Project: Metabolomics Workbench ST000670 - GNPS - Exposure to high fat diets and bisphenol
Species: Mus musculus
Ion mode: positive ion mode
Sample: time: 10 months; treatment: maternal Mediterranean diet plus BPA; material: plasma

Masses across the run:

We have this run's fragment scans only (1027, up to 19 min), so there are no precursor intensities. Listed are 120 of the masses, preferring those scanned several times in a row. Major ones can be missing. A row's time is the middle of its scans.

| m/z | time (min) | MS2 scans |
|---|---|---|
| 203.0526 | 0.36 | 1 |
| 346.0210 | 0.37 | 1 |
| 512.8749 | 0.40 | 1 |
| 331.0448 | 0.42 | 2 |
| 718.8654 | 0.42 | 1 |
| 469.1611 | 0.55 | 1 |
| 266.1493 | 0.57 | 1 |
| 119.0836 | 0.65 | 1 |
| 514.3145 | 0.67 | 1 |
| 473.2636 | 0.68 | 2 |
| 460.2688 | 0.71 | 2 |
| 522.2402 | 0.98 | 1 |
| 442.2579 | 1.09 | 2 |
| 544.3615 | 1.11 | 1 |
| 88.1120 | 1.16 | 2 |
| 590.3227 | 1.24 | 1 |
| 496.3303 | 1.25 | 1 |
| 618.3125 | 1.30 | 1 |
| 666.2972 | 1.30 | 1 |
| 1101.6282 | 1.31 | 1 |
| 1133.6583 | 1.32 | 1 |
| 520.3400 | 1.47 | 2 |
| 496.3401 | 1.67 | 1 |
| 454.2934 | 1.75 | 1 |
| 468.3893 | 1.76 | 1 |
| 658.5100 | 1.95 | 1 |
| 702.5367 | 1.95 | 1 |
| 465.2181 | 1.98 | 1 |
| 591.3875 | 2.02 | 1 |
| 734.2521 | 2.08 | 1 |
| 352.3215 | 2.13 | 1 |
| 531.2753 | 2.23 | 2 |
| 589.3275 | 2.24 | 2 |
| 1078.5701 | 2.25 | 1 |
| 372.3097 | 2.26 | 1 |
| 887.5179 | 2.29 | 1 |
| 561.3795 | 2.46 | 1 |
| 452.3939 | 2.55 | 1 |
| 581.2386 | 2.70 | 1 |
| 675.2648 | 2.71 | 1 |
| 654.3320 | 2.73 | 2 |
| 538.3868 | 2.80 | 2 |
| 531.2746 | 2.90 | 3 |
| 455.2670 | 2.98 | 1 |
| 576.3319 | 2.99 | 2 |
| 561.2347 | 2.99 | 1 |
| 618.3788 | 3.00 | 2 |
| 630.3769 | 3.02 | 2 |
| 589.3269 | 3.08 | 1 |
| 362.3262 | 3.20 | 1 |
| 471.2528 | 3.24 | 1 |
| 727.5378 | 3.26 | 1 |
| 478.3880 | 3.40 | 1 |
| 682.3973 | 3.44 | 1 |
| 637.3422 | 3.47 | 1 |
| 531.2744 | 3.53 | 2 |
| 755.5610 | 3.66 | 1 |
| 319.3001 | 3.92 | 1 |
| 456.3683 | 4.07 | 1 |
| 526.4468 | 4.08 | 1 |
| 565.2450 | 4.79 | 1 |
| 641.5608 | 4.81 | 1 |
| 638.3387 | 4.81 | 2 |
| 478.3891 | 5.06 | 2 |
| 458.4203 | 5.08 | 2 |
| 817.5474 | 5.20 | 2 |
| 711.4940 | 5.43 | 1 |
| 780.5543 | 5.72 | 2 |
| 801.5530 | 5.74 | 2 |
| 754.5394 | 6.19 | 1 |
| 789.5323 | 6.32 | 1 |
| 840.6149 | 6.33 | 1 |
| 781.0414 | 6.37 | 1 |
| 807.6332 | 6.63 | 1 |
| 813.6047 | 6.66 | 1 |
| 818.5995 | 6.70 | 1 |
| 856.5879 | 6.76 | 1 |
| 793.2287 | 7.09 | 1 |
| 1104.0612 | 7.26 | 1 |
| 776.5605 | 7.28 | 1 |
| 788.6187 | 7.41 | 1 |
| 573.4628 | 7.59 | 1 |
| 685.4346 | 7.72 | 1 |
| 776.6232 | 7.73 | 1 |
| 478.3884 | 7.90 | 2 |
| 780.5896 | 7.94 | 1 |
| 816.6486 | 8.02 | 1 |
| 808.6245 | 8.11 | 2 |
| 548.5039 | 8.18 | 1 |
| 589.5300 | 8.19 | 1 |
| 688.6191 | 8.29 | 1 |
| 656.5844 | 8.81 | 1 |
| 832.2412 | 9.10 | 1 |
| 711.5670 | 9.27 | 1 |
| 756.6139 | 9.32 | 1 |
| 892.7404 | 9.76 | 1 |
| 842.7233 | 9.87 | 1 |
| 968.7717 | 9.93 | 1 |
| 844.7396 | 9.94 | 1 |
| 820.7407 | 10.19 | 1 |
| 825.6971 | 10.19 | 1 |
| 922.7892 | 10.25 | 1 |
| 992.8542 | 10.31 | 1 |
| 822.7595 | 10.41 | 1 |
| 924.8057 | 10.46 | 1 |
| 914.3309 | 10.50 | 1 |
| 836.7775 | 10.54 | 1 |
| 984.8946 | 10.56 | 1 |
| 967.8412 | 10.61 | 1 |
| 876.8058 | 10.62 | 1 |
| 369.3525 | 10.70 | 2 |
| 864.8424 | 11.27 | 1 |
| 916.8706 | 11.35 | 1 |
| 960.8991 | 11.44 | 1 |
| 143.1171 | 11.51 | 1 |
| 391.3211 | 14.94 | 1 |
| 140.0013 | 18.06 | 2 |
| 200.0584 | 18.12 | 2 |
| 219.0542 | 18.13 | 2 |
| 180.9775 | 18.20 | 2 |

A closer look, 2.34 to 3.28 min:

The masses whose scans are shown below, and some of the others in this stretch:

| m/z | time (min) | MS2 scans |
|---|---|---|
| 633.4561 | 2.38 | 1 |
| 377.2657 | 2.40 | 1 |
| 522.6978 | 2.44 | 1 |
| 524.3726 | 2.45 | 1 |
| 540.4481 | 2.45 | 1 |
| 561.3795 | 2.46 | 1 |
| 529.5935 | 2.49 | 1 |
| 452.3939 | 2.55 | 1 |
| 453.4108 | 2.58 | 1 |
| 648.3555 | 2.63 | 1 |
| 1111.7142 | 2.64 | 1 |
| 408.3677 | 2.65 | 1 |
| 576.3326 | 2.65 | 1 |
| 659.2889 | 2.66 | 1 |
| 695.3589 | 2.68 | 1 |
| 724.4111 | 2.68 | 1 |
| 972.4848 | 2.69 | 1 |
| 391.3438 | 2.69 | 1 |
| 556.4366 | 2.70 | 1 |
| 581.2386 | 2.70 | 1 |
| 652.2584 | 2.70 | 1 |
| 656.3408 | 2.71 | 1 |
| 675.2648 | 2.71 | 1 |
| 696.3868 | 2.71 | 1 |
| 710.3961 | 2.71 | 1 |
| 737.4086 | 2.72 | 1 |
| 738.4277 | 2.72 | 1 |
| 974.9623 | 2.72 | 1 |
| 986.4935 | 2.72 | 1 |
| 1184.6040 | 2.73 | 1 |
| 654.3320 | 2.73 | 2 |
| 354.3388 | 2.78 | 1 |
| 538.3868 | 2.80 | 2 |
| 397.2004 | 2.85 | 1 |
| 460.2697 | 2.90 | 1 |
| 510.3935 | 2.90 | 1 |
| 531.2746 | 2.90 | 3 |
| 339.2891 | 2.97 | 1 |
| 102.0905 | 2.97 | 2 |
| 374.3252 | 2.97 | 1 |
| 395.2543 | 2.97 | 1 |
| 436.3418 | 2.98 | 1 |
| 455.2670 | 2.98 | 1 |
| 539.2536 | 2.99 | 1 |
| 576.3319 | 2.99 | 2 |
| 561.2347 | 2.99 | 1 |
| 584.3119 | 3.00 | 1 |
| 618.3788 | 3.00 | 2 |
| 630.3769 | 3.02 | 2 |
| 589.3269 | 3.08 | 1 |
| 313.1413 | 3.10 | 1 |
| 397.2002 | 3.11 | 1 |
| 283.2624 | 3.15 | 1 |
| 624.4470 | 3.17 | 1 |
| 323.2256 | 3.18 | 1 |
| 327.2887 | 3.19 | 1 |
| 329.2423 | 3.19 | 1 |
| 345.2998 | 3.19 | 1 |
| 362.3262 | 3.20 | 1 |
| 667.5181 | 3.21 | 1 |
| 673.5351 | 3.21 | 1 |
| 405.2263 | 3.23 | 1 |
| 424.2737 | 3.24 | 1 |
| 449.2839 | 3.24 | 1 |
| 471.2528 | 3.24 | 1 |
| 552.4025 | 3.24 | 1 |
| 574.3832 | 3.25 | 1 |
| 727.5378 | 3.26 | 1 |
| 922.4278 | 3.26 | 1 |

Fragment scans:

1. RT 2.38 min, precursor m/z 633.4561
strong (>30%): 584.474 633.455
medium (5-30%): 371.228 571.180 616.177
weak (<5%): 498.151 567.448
Tentative composition C32H66NaO10+. This ion alone may not settle the call.

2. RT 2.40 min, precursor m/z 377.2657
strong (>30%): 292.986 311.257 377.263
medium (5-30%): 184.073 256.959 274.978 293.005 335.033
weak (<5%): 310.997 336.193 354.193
Tentative composition C21H38NaO4+. This ion alone may not settle the call.

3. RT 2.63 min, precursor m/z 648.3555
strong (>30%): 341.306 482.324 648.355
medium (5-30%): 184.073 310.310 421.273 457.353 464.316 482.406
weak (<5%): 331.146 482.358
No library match. Formula candidates: C38H50NO8+, score 0.22.

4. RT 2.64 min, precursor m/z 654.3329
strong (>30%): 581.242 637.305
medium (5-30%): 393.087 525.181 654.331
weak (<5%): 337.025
[M+NH4]+ of C33H50O8P2; best candidate, uncertain: CC(C)(C)c1ccc(OP2(=O)OCC3(CO2)COP(=O)(Oc2ccc(C(C)(C)C)cc2C(C)(C)C)OC3)c(C(C)(C)C)c1.
Fragment ions: 393.087: C15H23O8P2+; 525.181: C25H35O8P2+ (C8H19N lost); 581.242: C29H43O8P2+ (C4H11N lost); 637.305: C33H51O8P2+ (NH3 lost); 654.331: precursor
Ranked candidates for C33H50O8P2 [M+NH4]+: CC(C)(C)c1ccc(OP2(=O)OCC3(CO2)COP(=O)(Oc2ccc(C(C)(C)C)cc2C(C)(C)C)OC3)c(C(C)(C)C)c1, p=0.63; not listed, p=0.37

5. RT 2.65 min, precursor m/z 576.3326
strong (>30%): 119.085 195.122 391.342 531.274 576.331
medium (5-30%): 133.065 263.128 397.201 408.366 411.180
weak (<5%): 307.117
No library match. No formula scored well. Mass differences fit C2H7N to 531.274. Small ions: 119.085 C9H11+.

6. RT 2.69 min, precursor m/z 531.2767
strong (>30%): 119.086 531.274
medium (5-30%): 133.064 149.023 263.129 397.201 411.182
Tentative composition C33H39O6+. This ion alone may not settle the call.
Fragment ions: 119.086: C9H11+; 133.064: C9H9O+; 149.023: C8H5O3+; 263.129: C15H19O4+; 397.201: C24H29O5+ (C9H10O lost); 411.182: C24H27O6+ (C9H12 lost); 531.274: precursor

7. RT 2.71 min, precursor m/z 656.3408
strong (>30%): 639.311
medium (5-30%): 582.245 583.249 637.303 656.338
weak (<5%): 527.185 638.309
Tentative composition C33H54NO8P2+. The selected precursor is its M+2 isotope peak.

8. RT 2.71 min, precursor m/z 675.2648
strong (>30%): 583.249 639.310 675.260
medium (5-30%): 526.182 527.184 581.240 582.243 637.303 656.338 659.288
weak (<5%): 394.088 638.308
Comes out with scan 4, and together they fit one molecule, C33H50O8P2, as [M+NH4]+ there and [M+K]+ here. The ion is then C33H50KO8P2+.

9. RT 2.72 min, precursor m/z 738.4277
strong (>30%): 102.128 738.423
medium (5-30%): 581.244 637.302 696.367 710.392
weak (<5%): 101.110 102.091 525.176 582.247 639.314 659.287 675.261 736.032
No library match. No formula scored well. Mass differences fit C2H4 to 710.392. Small ions: 102.128 C6H16N+.

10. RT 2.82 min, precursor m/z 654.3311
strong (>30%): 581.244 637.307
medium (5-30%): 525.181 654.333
[M+NH4]+ of C33H50O8P2; best candidate, uncertain: CC(C)(C)c1ccc(OP2(=O)OCC3(CO2)COP(=O)(Oc2ccc(C(C)(C)C)cc2C(C)(C)C)OC3)c(C(C)(C)C)c1.
Fragment ions: 525.181: C25H35O8P2+ (C8H19N lost); 581.244: C29H43O8P2+ (C4H11N lost); 637.307: C33H51O8P2+ (NH3 lost); 654.333: precursor
Ranked candidates for C33H50O8P2 [M+NH4]+: CC(C)(C)c1ccc(OP2(=O)OCC3(CO2)COP(=O)(Oc2ccc(C(C)(C)C)cc2C(C)(C)C)OC3)c(C(C)(C)C)c1, p=0.63; not listed, p=0.37

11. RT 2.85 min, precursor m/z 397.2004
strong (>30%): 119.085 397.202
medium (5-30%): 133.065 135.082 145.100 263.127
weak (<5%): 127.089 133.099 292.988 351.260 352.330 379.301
Tentative composition C24H29O5+. This scan alone may not settle the call.
Fragment ions: 119.085: C9H11+; 133.065: C9H9O+; 145.100: C11H13+; 263.127: C15H19O4+ (C9H10O lost); 397.202: precursor

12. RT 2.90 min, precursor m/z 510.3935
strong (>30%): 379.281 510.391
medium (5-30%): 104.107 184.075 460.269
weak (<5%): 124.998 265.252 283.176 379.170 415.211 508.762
Tentative composition C26H57NO6P+.

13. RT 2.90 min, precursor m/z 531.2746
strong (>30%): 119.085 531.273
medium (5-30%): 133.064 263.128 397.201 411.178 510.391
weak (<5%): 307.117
Tentative composition C33H39O6+. This ion alone may not settle the call.
Fragment ions: 119.085: C9H11+; 133.064: C9H9O+; 263.128: C15H19O4+; 307.117: C16H19O6+; 397.201: C24H29O5+ (C9H10O lost); 411.178: C24H27O6+ (C9H12 lost); 531.273: precursor

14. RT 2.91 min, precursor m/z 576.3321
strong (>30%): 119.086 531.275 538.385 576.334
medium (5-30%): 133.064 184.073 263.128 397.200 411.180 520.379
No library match. No formula scored well. Mass differences fit C2H7N to 531.275. Small ions: 119.086 C9H11+.

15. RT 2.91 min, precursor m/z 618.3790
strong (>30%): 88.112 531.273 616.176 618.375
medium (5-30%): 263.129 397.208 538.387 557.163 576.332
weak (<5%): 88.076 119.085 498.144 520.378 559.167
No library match. No formula scored well. Mass differences fit C3H6 to 576.332. Small ions: 88.112 C5H14N+.

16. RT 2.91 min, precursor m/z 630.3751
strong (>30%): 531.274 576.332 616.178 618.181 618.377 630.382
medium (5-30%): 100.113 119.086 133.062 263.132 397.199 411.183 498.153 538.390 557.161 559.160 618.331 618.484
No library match. No formula scored well. Small ions: 119.086 C9H11+, 100.113 C6H14N+.

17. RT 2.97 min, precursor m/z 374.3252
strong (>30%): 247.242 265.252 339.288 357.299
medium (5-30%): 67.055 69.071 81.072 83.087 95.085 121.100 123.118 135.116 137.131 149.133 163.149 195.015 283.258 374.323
Lipid MG 18:1 (C21H40O4, [M+NH4]+); chains and positions are not fixed.
Fragment ions: 67.055: C5H7+; 69.071: C5H9+; 83.087: C6H11+; 95.085: C7H11+; 121.100: C9H13+; 123.118: C9H15+; 135.116: C10H15+; 149.133: C11H17+; 163.149: C12H19+; 247.242: C18H31+; 265.252: C18H33O+; 339.288: C21H39O3+ (H2O + NH3 lost); 357.299: C21H41O4+ (NH3 lost); 374.323: precursor

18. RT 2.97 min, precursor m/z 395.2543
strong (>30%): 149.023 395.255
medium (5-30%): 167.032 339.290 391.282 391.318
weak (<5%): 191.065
Comes out with scan 17, and together they fit one molecule, C21H40O4, as [M+NH4]+ there and [M+K]+ here. The ion is then C21H40KO4+.

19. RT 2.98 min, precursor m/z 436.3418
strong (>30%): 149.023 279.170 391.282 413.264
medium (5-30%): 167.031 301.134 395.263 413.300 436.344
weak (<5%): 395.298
The ion is C26H46NO4+. This scan alone may not settle the call. Much of the strong signal is not assigned to this ion.

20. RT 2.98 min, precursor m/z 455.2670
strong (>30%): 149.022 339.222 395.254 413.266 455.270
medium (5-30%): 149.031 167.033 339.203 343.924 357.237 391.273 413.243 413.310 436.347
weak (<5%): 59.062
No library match. Formula candidates: C25H35N4O4+, score 0.11.

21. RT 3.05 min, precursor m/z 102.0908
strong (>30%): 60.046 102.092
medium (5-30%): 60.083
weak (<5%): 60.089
Tentative composition C5H12NO+.

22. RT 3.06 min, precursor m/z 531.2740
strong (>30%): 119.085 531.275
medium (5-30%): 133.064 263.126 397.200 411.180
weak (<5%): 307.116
Tentative composition C33H39O6+. This ion alone may not settle the call.
Fragment ions: 119.085: C9H11+; 133.064: C9H9O+; 263.126: C15H19O4+; 307.116: C16H19O6+; 397.200: C24H29O5+ (C9H10O lost); 411.180: C24H27O6+ (C9H12 lost); 531.275: precursor

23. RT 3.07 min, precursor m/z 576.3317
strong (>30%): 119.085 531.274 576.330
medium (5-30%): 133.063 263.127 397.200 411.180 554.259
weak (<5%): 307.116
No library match. Formula candidates: C28H51NO9P+, score 0.19; C35H46NO6+, score 0.08. Mass differences fit C2H7N to 531.274.

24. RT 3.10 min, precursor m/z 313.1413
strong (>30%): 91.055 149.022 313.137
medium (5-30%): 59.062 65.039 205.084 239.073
Tentative composition C19H21O4+. This scan alone may not settle the call.

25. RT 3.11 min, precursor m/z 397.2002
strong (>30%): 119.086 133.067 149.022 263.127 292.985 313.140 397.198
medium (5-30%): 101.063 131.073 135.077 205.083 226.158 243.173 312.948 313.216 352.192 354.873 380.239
The ion is C24H29O5+. This scan alone may not settle the call.

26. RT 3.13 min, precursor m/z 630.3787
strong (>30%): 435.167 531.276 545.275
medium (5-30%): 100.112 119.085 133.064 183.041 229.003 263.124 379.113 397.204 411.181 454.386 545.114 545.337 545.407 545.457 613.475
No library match. Formula candidates: C32H57NO9P+, score 0.16. Small ions: 100.112 C6H14N+.

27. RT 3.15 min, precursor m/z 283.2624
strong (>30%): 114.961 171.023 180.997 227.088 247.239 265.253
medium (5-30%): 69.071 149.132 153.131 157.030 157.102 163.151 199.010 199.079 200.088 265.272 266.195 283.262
Tentative composition C18H35O2+.

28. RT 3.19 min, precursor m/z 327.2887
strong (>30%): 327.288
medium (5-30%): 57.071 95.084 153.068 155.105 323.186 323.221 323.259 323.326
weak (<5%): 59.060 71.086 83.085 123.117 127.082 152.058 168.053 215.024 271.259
Tentative composition C20H39O3+. This scan alone may not settle the call.

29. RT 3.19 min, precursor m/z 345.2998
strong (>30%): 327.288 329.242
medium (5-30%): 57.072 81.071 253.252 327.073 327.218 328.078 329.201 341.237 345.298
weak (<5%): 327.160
The ion is C20H41O4+.

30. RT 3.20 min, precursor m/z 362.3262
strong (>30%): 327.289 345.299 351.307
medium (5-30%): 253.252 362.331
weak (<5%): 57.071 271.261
Likely the lipid MG 17:0 (C20H40O4, [M+NH4]+).
Fragment ions: 57.071: C4H9+; 253.252: C17H33O+; 271.261: C17H35O2+ (C3H9NO2 lost); 327.289: C20H39O3+ (H2O + NH3 lost); 345.299: C20H41O4+ (NH3 lost); 362.331: precursor

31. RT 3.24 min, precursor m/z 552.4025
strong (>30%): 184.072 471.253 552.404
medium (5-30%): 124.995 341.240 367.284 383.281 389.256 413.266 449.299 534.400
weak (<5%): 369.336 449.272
Tentative composition C28H59NO7P+.
Fragment ions: 184.072: C5H15NO4P+; 369.336: C23H45O3+ (C5H14NO4P lost); 413.266: C19H42O7P+ (C9H17N lost); 449.299: C23H46O6P+ (C5H13NO lost); 552.404: precursor

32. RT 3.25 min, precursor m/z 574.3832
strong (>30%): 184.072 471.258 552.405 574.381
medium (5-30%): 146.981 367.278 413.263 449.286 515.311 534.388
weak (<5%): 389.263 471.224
The ion is C28H58NNaO7P+. Much of the strong signal is not assigned to this ion.

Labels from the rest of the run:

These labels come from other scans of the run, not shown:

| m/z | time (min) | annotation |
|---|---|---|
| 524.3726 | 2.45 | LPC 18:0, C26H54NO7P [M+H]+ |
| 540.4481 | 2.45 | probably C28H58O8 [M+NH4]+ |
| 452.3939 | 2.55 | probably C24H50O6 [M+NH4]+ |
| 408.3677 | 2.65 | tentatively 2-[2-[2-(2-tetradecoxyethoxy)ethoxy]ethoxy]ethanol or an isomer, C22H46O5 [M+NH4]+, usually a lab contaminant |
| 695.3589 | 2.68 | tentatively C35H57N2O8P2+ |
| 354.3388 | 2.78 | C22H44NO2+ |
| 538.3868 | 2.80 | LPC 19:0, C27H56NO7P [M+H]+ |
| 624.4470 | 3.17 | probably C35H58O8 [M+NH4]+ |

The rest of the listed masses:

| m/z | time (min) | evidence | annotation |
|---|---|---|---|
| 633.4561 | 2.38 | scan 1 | tentatively C32H66NaO10+ |
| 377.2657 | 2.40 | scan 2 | tentatively C21H38NaO4+ |
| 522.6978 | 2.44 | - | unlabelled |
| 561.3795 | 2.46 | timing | probably [M+K]+ of the molecule that gives 540.4481 (C28H58O8) |
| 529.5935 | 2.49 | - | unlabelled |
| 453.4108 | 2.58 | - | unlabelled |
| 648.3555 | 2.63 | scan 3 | unlabelled |
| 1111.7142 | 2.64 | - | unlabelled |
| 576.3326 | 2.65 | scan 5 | unlabelled |
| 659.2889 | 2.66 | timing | probably [M+Na]+ of the molecule that gives 654.3320 (C33H50O8P2), usually a lab contaminant |
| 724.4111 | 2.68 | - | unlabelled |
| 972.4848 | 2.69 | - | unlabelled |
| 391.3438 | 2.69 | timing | probably [M+H]+ of the molecule that gives 408.3677 (C22H46O5), usually a lab contaminant |
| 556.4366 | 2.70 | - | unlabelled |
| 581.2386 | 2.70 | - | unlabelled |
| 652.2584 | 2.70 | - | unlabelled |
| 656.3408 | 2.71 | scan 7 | perhaps an isotope peak of C33H54NO8P2+ |
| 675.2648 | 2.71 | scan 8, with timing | probably [M+K]+ of the molecule that gives 654.3320 (C33H50O8P2), usually a lab contaminant |
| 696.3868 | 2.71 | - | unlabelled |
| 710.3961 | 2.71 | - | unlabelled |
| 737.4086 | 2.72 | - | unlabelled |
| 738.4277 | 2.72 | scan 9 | unlabelled |
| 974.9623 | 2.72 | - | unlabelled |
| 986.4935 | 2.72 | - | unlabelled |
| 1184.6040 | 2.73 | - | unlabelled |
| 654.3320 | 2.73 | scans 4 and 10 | tentatively CC(C)(C)c1ccc(OP2(=O)OCC3(CO2)COP(=O)(Oc2ccc(C(C)(C)C)cc2C(C)(C)C)OC3)c(C(C)(C)C)c1, C33H50O8P2 [M+NH4]+, usually a lab contaminant |
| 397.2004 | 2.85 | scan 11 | tentatively C24H29O5+ |
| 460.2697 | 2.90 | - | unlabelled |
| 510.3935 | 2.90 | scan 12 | tentatively C26H57NO6P+ |
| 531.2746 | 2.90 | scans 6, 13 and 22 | tentatively C33H39O6+ |
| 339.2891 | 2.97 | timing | probably [M+H-H2O]+ of the molecule that gives 374.3252 (MG 18:1) |
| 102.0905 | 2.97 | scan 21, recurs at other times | tentatively C5H12NO+ (perhaps background, or a peak's tail) |
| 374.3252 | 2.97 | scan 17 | MG 18:1, C21H40O4 [M+NH4]+ |
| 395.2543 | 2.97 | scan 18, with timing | probably [M+K]+ of the molecule that gives 374.3252 (MG 18:1) |
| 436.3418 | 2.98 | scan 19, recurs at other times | probably C26H46NO4+ (the spectrum may be mixed) (perhaps background, or a peak's tail) |
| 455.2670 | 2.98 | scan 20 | unlabelled |
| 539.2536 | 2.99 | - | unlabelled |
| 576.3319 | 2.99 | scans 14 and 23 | unlabelled |
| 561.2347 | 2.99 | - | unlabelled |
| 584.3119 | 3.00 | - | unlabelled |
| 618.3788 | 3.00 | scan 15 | unlabelled |
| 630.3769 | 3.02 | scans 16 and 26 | unlabelled |
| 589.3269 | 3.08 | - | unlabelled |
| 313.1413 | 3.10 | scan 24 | tentatively C19H21O4+ |
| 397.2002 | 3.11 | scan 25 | probably C24H29O5+ |
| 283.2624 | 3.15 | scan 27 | tentatively C18H35O2+ |
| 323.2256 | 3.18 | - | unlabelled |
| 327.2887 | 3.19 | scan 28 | tentatively C20H39O3+ |
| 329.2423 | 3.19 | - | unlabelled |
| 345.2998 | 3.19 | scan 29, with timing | probably [M+H]+ of the molecule that gives 362.3262 (likely MG 17:0) |
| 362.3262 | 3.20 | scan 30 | likely MG 17:0, C20H40O4 [M+NH4]+ |
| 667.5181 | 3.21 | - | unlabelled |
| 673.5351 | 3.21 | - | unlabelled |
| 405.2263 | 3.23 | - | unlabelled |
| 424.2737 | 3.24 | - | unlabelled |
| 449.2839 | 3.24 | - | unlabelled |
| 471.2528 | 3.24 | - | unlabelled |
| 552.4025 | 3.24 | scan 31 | tentatively C28H59NO7P+ |
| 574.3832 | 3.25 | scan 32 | probably C28H58NNaO7P+ (the spectrum may be mixed) |
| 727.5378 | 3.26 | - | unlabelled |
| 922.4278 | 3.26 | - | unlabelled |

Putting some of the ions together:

- At 2.45 min, 2 masses probably come from one molecule, C28H58O8: 540.4481 [M+NH4]+ and 561.3795 [M+K]+.
- At 2.65 min, 2 masses probably come from one molecule, tentatively 2-[2-[2-(2-tetradecoxyethoxy)ethoxy]ethoxy]ethanol or an isomer (C22H46O5), usually a lab contaminant: 408.3677 [M+NH4]+ and 391.3438 [M+H]+.
- At 2.73 min, 3 masses probably come from one molecule, tentatively CC(C)(C)c1ccc(OP2(=O)OCC3(CO2)COP(=O)(Oc2ccc(C(C)(C)C)cc2C(C)(C)C)OC3)c(C(C)(C)C)c1 (C33H50O8P2), usually a lab contaminant: 654.3320 [M+NH4]+, 659.2889 [M+Na]+ and 675.2648 [M+K]+.
- At 2.97 min, 3 masses probably come from one molecule, MG 18:1 (C21H40O4): 374.3252 [M+NH4]+, 395.2543 [M+K]+ and 339.2891 [M+H-H2O]+.
- At 3.20 min, 2 masses probably come from one molecule, likely MG 17:0 (C20H40O4): 362.3262 [M+NH4]+ and 345.2998 [M+H]+.